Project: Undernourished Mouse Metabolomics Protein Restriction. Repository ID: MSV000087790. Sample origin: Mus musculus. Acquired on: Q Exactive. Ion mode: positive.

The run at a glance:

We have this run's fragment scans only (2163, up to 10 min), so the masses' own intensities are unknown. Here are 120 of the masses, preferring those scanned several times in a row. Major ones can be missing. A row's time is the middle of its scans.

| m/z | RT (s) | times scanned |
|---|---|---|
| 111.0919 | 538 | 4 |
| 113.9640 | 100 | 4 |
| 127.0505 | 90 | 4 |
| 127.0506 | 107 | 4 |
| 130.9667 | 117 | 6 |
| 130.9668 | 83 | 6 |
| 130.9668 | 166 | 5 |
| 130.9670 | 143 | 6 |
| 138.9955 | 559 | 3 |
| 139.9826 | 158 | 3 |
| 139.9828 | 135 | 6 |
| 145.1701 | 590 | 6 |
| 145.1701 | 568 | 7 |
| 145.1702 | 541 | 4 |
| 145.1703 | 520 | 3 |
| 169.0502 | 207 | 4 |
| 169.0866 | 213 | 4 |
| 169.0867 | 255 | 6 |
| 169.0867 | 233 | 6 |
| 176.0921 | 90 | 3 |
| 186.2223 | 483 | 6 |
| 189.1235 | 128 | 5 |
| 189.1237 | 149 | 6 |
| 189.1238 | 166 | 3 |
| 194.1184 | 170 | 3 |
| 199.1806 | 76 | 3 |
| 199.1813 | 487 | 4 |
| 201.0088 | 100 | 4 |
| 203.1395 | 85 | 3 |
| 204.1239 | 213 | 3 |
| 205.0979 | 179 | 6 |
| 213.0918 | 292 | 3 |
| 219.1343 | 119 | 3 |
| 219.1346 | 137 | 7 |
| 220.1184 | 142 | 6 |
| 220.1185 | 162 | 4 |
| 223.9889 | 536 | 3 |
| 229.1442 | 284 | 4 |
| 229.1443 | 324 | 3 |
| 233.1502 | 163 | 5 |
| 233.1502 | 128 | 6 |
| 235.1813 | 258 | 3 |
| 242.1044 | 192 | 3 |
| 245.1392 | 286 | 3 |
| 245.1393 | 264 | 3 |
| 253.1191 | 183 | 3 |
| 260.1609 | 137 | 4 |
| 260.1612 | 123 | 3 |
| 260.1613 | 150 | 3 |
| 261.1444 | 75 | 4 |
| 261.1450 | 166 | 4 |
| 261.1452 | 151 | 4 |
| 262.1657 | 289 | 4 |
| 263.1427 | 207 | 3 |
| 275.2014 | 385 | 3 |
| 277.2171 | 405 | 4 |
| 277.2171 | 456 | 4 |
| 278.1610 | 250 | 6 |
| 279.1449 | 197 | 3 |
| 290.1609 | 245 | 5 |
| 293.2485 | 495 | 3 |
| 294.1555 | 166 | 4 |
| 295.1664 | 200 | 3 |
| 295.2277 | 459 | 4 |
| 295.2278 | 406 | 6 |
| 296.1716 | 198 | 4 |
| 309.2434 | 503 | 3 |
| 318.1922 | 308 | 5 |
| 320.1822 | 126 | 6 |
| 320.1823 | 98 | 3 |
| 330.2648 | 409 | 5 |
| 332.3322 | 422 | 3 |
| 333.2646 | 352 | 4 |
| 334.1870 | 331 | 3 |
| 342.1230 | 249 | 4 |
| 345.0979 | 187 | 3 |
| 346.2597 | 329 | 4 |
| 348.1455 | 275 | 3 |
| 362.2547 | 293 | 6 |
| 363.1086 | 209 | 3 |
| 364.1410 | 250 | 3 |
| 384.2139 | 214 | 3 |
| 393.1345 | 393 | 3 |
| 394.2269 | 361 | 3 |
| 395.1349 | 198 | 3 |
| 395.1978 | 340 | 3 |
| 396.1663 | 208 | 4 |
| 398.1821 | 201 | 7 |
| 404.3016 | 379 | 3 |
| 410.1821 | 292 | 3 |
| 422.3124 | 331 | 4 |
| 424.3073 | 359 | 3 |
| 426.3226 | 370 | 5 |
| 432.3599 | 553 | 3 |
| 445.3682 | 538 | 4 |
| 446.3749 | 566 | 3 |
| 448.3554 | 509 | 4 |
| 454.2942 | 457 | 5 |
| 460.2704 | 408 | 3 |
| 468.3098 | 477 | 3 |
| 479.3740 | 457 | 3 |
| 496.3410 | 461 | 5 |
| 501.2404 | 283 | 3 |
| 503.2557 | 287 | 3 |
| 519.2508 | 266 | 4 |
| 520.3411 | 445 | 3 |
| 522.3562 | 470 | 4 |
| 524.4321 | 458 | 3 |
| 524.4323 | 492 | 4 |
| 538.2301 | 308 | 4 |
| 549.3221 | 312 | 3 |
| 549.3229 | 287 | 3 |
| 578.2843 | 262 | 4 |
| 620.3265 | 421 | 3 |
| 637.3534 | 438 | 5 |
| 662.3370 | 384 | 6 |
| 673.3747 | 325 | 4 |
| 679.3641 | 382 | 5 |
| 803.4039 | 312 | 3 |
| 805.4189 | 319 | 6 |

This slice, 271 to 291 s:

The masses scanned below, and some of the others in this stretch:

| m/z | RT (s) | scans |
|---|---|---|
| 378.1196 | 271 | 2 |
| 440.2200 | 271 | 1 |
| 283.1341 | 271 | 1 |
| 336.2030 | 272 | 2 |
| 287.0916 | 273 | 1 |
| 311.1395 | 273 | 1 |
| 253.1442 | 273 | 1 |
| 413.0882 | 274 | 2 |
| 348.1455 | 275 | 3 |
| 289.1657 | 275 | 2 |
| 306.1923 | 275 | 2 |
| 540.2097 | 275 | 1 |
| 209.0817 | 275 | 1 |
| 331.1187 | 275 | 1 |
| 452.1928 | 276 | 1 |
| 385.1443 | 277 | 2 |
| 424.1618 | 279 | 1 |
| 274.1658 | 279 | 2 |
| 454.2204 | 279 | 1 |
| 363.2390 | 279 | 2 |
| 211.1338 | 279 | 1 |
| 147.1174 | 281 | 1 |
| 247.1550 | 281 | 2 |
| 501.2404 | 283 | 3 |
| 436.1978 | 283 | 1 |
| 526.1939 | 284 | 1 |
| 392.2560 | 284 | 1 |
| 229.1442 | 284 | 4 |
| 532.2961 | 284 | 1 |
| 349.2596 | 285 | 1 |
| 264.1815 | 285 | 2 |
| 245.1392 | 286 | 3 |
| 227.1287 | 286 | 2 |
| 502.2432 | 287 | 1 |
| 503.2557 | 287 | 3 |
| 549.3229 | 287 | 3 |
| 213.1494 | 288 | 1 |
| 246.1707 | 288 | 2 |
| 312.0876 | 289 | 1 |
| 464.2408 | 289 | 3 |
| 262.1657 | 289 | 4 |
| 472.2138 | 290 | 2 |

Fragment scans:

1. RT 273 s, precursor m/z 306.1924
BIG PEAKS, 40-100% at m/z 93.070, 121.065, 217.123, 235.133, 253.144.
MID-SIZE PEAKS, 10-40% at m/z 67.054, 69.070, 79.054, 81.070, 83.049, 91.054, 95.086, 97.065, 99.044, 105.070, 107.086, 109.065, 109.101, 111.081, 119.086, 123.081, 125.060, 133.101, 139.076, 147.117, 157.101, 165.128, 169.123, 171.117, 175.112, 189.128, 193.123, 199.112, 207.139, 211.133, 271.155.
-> C14H28NO6+; most likely C14H24O6 as [M+NH4]+. No structure assigned.
Possible structures for C14H24O6 [M+NH4]+ (probability):
  3,10-dihydroxy-4,9-dimethyldodec-6-enedioic acid, CC(CC=CCC(C)C(O)CC(=O)O)C(O)CC(=O)O: 0.29
  not listed: 0.71
Annotated peaks:
  67.054 C5H7+
  69.070 C5H9+
  79.054 C6H7+
  81.070 C6H9+
  83.049 C5H7O+
  91.054 C7H7+
  93.070 C7H9+
  95.086 C7H11+
  97.065 C6H9O+
  99.044 C5H7O2+
  105.070 C8H9+
  107.086 C8H11+
  109.065 C7H9O+
  109.101 C8H13+
  111.081 C7H11O+
  119.086 C9H11+
  121.065 C8H9O+
  123.081 C8H11O+
  125.060 C7H9O2+
  133.101 C10H13+
  139.076 C8H11O2+
  147.117 C11H15+
  157.101 C12H13+
  165.128 C11H17O+
  169.123 C10H17O2+
  171.117 C13H15+
  175.112 C12H15O+
  189.128 C13H17O+
  193.123 C12H17O2+
  207.139 C13H19O2+
  211.133 C12H19O3+
  217.123 C14H17O2+
  235.133 C14H19O3+
  253.144 C14H21O4+ (2 H2O + NH3 lost)
  271.155 C14H23O5+ (H2O + NH3 lost)

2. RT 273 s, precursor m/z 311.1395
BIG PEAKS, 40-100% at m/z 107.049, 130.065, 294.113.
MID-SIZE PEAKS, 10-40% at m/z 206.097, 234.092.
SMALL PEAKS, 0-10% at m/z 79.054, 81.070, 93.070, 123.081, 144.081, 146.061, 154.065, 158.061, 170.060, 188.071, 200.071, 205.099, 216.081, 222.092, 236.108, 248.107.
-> Tentatively O=C(O)C(Cc1c[nH]c2ccccc12)NCc1ccc(O)cc1 or a related isomer (C18H18N2O3, [M+H]+).
Possible structures for C18H18N2O3 [M+H]+ (probability):
  O=C(O)C(Cc1c[nH]c2ccccc12)NCc1ccc(O)cc1: 0.31
  not listed: 0.69
Annotated peaks:
  79.054 C6H7+
  107.049 C7H7O+
  130.065 C9H8N+
  144.081 C10H10N+
  146.061 C9H8NO+
  158.061 C10H8NO+
  170.060 C11H8NO+
  188.071 C11H10NO2+
  200.071 C12H10NO2+
  206.097 C15H12N+
  222.092 C15H12NO+ (C3H7NO2 lost)
  234.092 C16H12NO+ (C2H7NO2 lost)
  294.113 C18H16NO3+ (NH3 lost)

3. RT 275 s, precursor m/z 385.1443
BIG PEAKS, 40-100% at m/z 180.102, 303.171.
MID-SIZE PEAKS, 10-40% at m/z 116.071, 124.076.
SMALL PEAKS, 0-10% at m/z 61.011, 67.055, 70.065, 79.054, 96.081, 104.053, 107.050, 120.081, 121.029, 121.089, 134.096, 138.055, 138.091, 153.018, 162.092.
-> Tentative formulas, best first: C17H25N2O6S+, score 0.55. The first would be C17H24N2O6S as [M+H]+. Assuming C17H25N2O6S+: assigned product ions: 303.171 C17H23N2O3+, 180.102 C10H14NO2+, 138.091 C8H12NO+, 124.076 C7H10NO+, 120.081 C8H10N+, 116.071 C5H10NO2+, 96.081 C6H10N+, 70.065 C4H8N+, 61.011 C2H5S+. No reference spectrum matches.

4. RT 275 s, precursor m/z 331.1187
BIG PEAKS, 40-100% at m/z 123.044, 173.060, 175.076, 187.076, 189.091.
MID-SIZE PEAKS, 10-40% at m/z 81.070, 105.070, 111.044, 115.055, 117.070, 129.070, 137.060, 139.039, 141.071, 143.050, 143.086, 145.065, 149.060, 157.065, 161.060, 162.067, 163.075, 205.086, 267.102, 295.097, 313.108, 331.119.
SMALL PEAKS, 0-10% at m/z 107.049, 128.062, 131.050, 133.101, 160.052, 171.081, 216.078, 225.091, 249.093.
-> C18H19O6+; most likely C18H18O6 as [M+H]+. No structure assigned.
Possible structures for C18H18O6 [M+H]+ (probability):
  sesamin dicatechol, Oc1ccc(C2OCC3C(c4ccc(O)c(O)c4)OCC23)cc1O: 0.11
  3,4-bis[(3,4-dihydroxyphenyl)methyl]oxolan-2-one, O=C1OCC(Cc2ccc(O)c(O)c2)C1Cc1ccc(O)c(O)c1: 0.03
  not listed: 0.86
Annotated peaks:
  81.070 C6H9+
  105.070 C8H9+
  107.049 C7H7O+
  111.044 C6H7O2+
  115.055 C9H7+
  117.070 C9H9+
  123.044 C7H7O2+
  129.070 C10H9+
  131.050 C9H7O+
  133.101 C10H13+
  137.060 C8H9O2+
  139.039 C7H7O3+
  141.071 C11H9+
  143.050 C10H7O+
  143.086 C11H11+
  145.065 C10H9O+
  149.060 C9H9O2+
  157.065 C11H9O+
  161.060 C10H9O2+
  162.067 C10H10O2+•
  163.075 C10H11O2+
  171.081 C12H11O+
  173.060 C11H9O2+
  175.076 C11H11O2+
  187.076 C12H11O2+
  189.091 C12H13O2+
  205.086 C12H13O3+
  225.091 C15H13O2+
  249.093 C17H13O2+
  267.102 C17H15O3+ (CH2O2 + H2O lost)
  295.097 C18H15O4+ (2 H2O lost)
  313.108 C18H17O5+ (H2O lost)
  331.119 precursor

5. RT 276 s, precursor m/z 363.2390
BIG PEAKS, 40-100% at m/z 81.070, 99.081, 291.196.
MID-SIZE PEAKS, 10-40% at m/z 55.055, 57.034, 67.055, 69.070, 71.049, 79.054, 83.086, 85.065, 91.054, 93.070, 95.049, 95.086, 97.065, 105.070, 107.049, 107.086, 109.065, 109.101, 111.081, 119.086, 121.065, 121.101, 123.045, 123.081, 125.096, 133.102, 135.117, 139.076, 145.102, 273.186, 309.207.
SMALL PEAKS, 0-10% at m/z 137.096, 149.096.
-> C18H35O7+; most likely C18H34O7 as [M+H]+. No structure assigned.
Annotated peaks:
  55.055 C4H7+
  57.034 C3H5O+
  67.055 C5H7+
  69.070 C5H9+
  71.049 C4H7O+
  79.054 C6H7+
  81.070 C6H9+
  83.086 C6H11+
  85.065 C5H9O+
  91.054 C7H7+
  93.070 C7H9+
  95.049 C6H7O+
  95.086 C7H11+
  97.065 C6H9O+
  99.081 C6H11O+
  105.070 C8H9+
  107.049 C7H7O+
  107.086 C8H11+
  109.065 C7H9O+
  109.101 C8H13+
  111.081 C7H11O+
  119.086 C9H11+
  121.065 C8H9O+
  121.101 C9H13+
  123.045 C7H7O2+
  123.081 C8H11O+
  125.096 C8H13O+
  133.102 C10H13+
  135.117 C10H15+
  137.096 C9H13O+
  139.076 C8H11O2+
  145.102 C11H13+
  149.096 C10H13O+
  273.186 C18H25O2+
  291.196 C18H27O3+
  309.207 C18H29O4+ (3 H2O lost)

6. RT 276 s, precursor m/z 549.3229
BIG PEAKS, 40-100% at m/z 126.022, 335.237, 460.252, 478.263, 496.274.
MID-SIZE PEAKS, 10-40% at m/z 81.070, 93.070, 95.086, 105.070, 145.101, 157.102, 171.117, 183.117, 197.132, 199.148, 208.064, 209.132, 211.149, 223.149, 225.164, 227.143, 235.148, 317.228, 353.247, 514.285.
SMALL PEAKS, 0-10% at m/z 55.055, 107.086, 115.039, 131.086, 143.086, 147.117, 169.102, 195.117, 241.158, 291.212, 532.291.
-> Level 3: related to the [M+NH4]+ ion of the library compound, CC(CCC(=O)O)C1CCC2C3C(O)CC4CC(NCCS(=O)(=O)O)CCC4(C)C3CC(O)C12C, with +O (+15.9949 Da). Ion C26H49N2O8S+, neutral C26H45NO8S. The scaffold is a hypothesis.
Annotated peaks:
  81.070 C6H9+
  93.070 C7H9+
  95.086 C7H11+
  105.070 C8H9+
  107.086 C8H11+
  126.022 C2H8NO3S+
  131.086 C10H11+
  143.086 C11H11+
  145.101 C11H13+
  147.117 C11H15+
  157.102 C12H13+
  169.102 C13H13+
  171.117 C13H15+
  183.117 C14H15+
  199.148 C15H19+
  211.149 C16H19+
  225.164 C17H21+
  227.143 C16H19O+
  241.158 C17H21O+
  353.247 C16H37N2O4S+
  460.252 C26H38NO4S+
  478.263 C26H40NO5S+
  496.274 C26H42NO6S+ (2 H2O + NH3 lost)
  514.285 C26H44NO7S+ (H2O + NH3 lost)

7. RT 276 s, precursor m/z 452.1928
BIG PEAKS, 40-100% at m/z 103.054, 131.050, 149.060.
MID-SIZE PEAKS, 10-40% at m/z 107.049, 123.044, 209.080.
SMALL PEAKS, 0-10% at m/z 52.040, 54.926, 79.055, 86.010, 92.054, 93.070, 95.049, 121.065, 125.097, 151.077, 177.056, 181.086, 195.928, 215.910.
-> Best ion formula, uncertain: C22H30NO9+. This ion alone may not settle the call.
Annotated peaks:
  79.055 C6H7+
  93.070 C7H9+
  103.054 C8H7+
  107.049 C7H7O+
  121.065 C8H9O+
  123.044 C7H7O2+
  131.050 C9H7O+
  149.060 C9H9O2+
  151.077 C9H11O2+
  177.056 C10H9O3+
  181.086 C10H13O3+
  209.080 C11H13O4+

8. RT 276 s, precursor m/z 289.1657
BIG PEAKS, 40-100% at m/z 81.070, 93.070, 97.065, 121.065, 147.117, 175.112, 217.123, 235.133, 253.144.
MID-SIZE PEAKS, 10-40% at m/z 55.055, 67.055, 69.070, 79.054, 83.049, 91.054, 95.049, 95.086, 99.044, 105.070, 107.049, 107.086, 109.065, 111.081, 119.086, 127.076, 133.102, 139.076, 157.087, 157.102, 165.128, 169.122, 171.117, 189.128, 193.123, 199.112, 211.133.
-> Appears at about the same time as scan 1, and the two masses fit one molecule, C14H24O6, as [M+NH4]+ there and [M+H]+ here. That would make the ion C14H25O6+.
Possible structures for C14H24O6 [M+H]+ (probability):
  3,10-dihydroxy-4,9-dimethyldodec-6-enedioic acid, CC(CC=CCC(C)C(O)CC(=O)O)C(O)CC(=O)O: 0.30
  not listed: 0.70
Annotated peaks:
  55.055 C4H7+
  67.055 C5H7+
  69.070 C5H9+
  79.054 C6H7+
  81.070 C6H9+
  83.049 C5H7O+
  91.054 C7H7+
  93.070 C7H9+
  95.049 C6H7O+
  95.086 C7H11+
  97.065 C6H9O+
  99.044 C5H7O2+
  105.070 C8H9+
  107.049 C7H7O+
  107.086 C8H11+
  109.065 C7H9O+
  111.081 C7H11O+
  119.086 C9H11+
  121.065 C8H9O+
  127.076 C7H11O2+
  133.102 C10H13+
  139.076 C8H11O2+
  147.117 C11H15+
  157.087 C8H13O3+
  157.102 C12H13+
  165.128 C11H17O+
  169.122 C10H17O2+
  171.117 C13H15+
  175.112 C12H15O+
  189.128 C13H17O+
  193.123 C12H17O2+
  199.112 C14H15O+
  211.133 C12H19O3+ (C2H6O3 lost)
  217.123 C14H17O2+
  235.133 C14H19O3+ (3 H2O lost)
  253.144 C14H21O4+ (2 H2O lost)

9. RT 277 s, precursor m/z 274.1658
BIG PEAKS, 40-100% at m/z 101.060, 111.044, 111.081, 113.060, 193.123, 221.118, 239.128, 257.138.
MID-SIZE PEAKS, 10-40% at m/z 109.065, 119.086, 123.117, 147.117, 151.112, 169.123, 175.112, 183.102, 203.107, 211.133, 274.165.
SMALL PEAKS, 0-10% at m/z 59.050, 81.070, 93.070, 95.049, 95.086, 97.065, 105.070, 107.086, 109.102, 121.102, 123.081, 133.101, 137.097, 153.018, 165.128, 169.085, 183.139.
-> C13H24NO5+; most likely C13H20O5 as [M+NH4]+. No structure assigned.
Possible structures for C13H20O5 [M+NH4]+ (probability):
  CC1CC(C)(C2OC(=O)C(C)C(O)C2C)OC1=O: 0.37
  CC(=O)C1(C)CC2(O)CC(C)(C(C)=O)OC2(C)O1: 0.08
  not listed: 0.55
Annotated peaks:
  59.050 C3H7O+
  81.070 C6H9+
  93.070 C7H9+
  95.049 C6H7O+
  95.086 C7H11+
  97.065 C6H9O+
  101.060 C5H9O2+
  107.086 C8H11+
  109.065 C7H9O+
  109.102 C8H13+
  111.044 C6H7O2+
  111.081 C7H11O+
  113.060 C6H9O2+
  119.086 C9H11+
  121.102 C9H13+
  123.081 C8H11O+
  123.117 C9H15+
  133.101 C10H13+
  147.117 C11H15+
  151.112 C10H15O+
  169.123 C10H17O2+
  175.112 C12H15O+
  183.102 C10H15O3+ (C3H9NO2 lost)
  183.139 C11H19O2+ (C2H5NO3 lost)
  193.123 C12H17O2+
  203.107 C13H15O2+
  211.133 C12H19O3+ (CH5NO2 lost)
  221.118 C13H17O3+ (2 H2O + NH3 lost)
  239.128 C13H19O4+ (H2O + NH3 lost)
  257.138 C13H21O5+ (NH3 lost)
  274.165 precursor

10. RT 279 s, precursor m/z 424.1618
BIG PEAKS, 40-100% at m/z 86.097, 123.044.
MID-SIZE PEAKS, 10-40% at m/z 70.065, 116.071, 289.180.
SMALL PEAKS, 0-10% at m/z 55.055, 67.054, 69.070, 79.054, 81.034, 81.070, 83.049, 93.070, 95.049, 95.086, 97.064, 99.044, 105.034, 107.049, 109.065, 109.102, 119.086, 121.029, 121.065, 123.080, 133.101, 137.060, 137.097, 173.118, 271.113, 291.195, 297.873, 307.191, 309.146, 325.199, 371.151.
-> Best ion formula, uncertain: C20H26NO9+.
Annotated peaks:
  67.054 C5H7+
  81.070 C6H9+
  83.049 C5H7O+
  93.070 C7H9+
  95.049 C6H7O+
  107.049 C7H7O+
  109.102 C8H13+
  121.029 C7H5O2+
  123.044 C7H7O2+
  289.180 C18H25O3+

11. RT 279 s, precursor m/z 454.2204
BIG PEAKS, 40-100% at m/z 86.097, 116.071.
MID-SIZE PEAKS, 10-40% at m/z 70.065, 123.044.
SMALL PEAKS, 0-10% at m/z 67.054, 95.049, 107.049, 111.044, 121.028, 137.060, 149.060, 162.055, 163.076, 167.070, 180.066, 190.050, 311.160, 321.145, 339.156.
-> By mass alone: 123.044 C7H7O2+, 116.071 C5H10NO2+, 107.049 C7H7O+, 86.097 C5H12N+, 70.065 C4H8N+. Often a marker: 86.097 (leucine or isoleucine immonium), 70.065 (proline immonium); isomers are possible. Tentative formulas, best first: C21H32N3O8+, score 0.23. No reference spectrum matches.

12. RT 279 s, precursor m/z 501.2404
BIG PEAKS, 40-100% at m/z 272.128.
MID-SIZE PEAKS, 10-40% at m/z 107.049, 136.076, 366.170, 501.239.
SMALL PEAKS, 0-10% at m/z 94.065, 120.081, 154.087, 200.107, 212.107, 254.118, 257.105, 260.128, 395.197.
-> Best ion formula, uncertain: C30H33N2O5+.
Annotated peaks:
  107.049 C7H7O+
  136.076 C8H10NO+
  154.087 C8H12NO2+
  212.107 C14H14NO+
  254.118 C16H16NO2+
  260.128 C15H18NO3+
  272.128 C16H18NO3+
  366.170 C22H24NO4+
  501.239 precursor

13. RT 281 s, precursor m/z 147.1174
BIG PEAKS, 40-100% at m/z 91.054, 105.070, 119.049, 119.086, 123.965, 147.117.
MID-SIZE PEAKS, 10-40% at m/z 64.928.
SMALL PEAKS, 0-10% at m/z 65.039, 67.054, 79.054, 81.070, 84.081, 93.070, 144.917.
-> Ion formula C11H15+; adduct and structure open.
Annotated peaks:
  65.039 C5H5+ (C6H10 lost)
  67.054 C5H7+ (C6H8 lost)
  79.054 C6H7+ (C5H8 lost)
  81.070 C6H9+ (C5H6 lost)
  91.054 C7H7+ (C4H8 lost)
  93.070 C7H9+ (C4H6 lost)
  105.070 C8H9+ (C3H6 lost)
  119.086 C9H11+ (C2H4 lost)
  147.117 precursor

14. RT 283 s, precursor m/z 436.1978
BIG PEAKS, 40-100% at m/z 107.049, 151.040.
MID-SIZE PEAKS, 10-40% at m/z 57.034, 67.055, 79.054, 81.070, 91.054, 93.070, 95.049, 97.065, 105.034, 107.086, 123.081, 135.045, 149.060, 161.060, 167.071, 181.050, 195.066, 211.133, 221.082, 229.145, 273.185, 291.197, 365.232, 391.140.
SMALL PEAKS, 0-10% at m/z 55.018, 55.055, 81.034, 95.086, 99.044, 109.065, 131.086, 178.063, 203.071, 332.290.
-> C22H30NO8+; most likely C22H26O8 as [M+NH4]+. No structure assigned.
Annotated peaks:
  55.018 C3H3O+
  55.055 C4H7+
  57.034 C3H5O+
  67.055 C5H7+
  79.054 C6H7+
  81.034 C5H5O+
  81.070 C6H9+
  91.054 C7H7+
  93.070 C7H9+
  95.049 C6H7O+
  95.086 C7H11+
  97.065 C6H9O+
  99.044 C5H7O2+
  105.034 C7H5O+
  107.049 C7H7O+
  107.086 C8H11+
  109.065 C7H9O+
  123.081 C8H11O+
  131.086 C10H11+
  135.045 C8H7O2+
  149.060 C9H9O2+
  151.040 C8H7O3+
  161.060 C10H9O2+
  167.071 C9H11O3+
  181.050 C9H9O4+
  195.066 C10H11O4+
  203.071 C12H11O3+
  211.133 C12H19O3+
  221.082 C12H13O4+
  229.145 C12H21O4+
  273.185 C18H25O2+
  291.197 C18H27O3+
  391.140 C20H23O8+ (C2H7N lost)

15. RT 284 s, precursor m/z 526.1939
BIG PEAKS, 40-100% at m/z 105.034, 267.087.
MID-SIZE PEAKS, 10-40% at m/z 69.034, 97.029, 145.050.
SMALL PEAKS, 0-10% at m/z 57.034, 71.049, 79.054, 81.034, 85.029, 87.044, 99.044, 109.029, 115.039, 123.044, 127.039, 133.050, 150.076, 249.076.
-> Tentatively O=C(OCC1OC(Oc2ccc(O)cc2)C(OC2OCC(O)(CO)C2O)C(O)C1O)c1ccccc1 or a related isomer (C24H28O12, [M+NH4]+).
Annotated peaks:
  69.034 C4H5O+
  85.029 C4H5O2+
  97.029 C5H5O2+
  105.034 C7H5O+
  123.044 C7H7O2+
  127.039 C6H7O3+
  145.050 C6H9O4+
  249.076 C13H13O5+
  267.087 C13H15O6+

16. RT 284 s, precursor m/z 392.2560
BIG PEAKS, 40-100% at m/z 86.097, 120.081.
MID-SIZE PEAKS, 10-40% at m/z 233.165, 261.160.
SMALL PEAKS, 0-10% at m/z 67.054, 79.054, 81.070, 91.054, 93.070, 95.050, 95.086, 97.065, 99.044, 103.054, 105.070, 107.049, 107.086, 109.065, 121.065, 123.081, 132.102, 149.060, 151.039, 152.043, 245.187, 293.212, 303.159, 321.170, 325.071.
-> Tentatively Phe-Leu-Ile, CCC(C)C(NC(=O)C(CC(C)C)NC(=O)C(N)Cc1ccccc1)C(=O)O or a related isomer (C21H33N3O4, [M+H]+).
Annotated peaks:
  86.097 C5H12N+
  97.065 C6H9O+
  107.049 C7H7O+
  120.081 C8H10N+
  151.039 C8H7O3+
  233.165 C14H21N2O+
  261.160 C15H21N2O2+

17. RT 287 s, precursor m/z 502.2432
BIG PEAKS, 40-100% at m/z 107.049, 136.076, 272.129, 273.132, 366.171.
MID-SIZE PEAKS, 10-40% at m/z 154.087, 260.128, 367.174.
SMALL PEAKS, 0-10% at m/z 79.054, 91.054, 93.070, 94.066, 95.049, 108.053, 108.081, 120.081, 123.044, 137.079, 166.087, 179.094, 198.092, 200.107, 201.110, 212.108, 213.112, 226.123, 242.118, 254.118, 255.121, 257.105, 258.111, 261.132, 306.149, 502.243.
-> Best ion formula, uncertain: C30H33N2O5+. What was isolated is the M+1 isotope of that ion.

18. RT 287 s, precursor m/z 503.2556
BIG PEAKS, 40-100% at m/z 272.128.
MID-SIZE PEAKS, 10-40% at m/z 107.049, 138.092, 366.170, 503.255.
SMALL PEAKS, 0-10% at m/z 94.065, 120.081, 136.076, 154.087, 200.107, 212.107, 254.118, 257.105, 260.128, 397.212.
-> Best ion formula, uncertain: C30H35N2O5+.
Annotated peaks:
  107.049 C7H7O+
  138.092 C8H12NO+
  154.087 C8H12NO2+
  212.107 C14H14NO+
  254.118 C16H16NO2+
  260.128 C15H18NO3+
  272.128 C16H18NO3+
  366.170 C22H24NO4+
  503.255 precursor

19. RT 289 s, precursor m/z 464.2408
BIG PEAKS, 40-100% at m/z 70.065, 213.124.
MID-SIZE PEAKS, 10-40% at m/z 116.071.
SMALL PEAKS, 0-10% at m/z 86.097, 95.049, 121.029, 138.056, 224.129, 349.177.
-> Tentative formulas, best first: C23H34N3O7+, score 0.64. The first would be C23H33N3O7 as [M+H]+. Assuming C23H34N3O7+: assigned ions: 213.124 C10H17N2O3+, 138.056 C7H8NO2+, 116.071 C5H10NO2+, 95.049 C6H7O+, 86.097 C5H12N+, 70.065 C4H8N+. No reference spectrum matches.

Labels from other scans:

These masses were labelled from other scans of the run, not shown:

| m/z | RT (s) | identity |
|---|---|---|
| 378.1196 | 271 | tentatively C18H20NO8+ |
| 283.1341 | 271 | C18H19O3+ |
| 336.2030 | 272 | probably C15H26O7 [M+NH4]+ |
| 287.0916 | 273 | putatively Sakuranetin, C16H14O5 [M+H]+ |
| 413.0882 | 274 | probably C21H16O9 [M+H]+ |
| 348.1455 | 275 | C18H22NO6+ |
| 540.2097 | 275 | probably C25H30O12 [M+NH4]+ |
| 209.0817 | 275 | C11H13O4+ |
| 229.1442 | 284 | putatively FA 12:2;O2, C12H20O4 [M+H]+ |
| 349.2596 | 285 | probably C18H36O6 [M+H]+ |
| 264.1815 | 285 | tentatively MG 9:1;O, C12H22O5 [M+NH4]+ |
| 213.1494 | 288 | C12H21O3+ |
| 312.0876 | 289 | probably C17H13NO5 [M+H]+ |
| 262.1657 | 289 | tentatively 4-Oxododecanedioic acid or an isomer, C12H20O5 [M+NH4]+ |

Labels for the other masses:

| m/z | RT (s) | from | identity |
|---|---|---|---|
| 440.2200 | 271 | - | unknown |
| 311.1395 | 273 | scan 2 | tentatively O=C(O)C(Cc1c[nH]c2ccccc12)NCc1ccc(O)cc1 or an isomer, C18H18N2O3 [M+H]+ |
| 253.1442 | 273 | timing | probably [M+H-2H2O]+ of the molecule that gives 289.1657 (C14H24O6) |
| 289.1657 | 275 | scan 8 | probably C14H24O6 [M+H]+ |
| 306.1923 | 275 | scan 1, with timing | probably [M+NH4]+ of the molecule that gives 289.1657 (C14H24O6) |
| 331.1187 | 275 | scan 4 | probably C18H18O6 [M+H]+ |
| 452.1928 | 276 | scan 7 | tentatively C22H30NO9+ |
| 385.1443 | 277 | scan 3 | unknown |
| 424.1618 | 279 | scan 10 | tentatively C20H26NO9+ |
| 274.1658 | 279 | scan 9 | probably C13H20O5 [M+NH4]+ |
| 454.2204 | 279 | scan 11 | unknown |
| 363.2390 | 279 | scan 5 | probably C18H34O7 [M+H]+ |
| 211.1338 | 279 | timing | probably [M+H-H2O]+ of the molecule that gives 229.1442 (putatively FA 12:2;O2) |
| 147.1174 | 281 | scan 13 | C11H15+ |
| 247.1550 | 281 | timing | probably [M+H]+ of the molecule that gives 264.1815 (tentatively MG 9:1;O) |
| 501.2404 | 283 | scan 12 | tentatively C30H33N2O5+ |
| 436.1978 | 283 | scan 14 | probably C22H26O8 [M+NH4]+ |
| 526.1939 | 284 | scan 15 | tentatively O=C(OCC1OC(Oc2ccc(O)cc2)C(OC2OCC(O)(CO)C2O)C(O)C1O)c1ccccc1 or an isomer, C24H28O12 [M+NH4]+ |
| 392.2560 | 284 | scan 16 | tentatively Phe-Leu-Ile or an isomer, C21H33N3O4 [M+H]+ |
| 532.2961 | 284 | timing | probably [M+H]+ of the molecule that gives 549.3229 (C26H45NO8S) |
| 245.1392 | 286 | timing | probably [M+H]+ of the molecule that gives 262.1657 (tentatively 4-Oxododecanedioic acid or an isomer) |
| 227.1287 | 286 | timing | probably [M+H-H2O]+ of the molecule that gives 262.1657 (tentatively 4-Oxododecanedioic acid or an isomer) |
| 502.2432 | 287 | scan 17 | perhaps an isotope peak of C30H33N2O5+ |
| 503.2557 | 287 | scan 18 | tentatively C30H35N2O5+ |
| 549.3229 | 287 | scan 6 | probably C26H45NO8S [M+NH4]+ |
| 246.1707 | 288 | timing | probably [M+NH4]+ of the molecule that gives 229.1442 (putatively FA 12:2;O2) |
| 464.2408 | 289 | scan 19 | unknown |
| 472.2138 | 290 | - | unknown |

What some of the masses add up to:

- At 275 s, 3 masses probably come from one molecule, C14H24O6: 289.1657 [M+H]+, 306.1923 [M+NH4]+ and 253.1442 [M+H-2H2O]+.
- At 284 s, 3 masses probably come from one molecule, putatively FA 12:2;O2 (C12H20O4): 229.1442 [M+H]+, 246.1707 [M+NH4]+ and 211.1338 [M+H-H2O]+.
- At 285 s, 2 masses probably come from one molecule, tentatively MG 9:1;O (C12H22O5): 264.1815 [M+NH4]+ and 247.1550 [M+H]+.
- At 287 s, 2 masses probably come from one molecule, C26H45NO8S: 549.3229 [M+NH4]+ and 532.2961 [M+H]+.
- At 289 s, 3 masses probably come from one molecule, tentatively 4-Oxododecanedioic acid or an isomer (C12H20O5): 262.1657 [M+NH4]+, 245.1392 [M+H]+ and 227.1287 [M+H-H2O]+.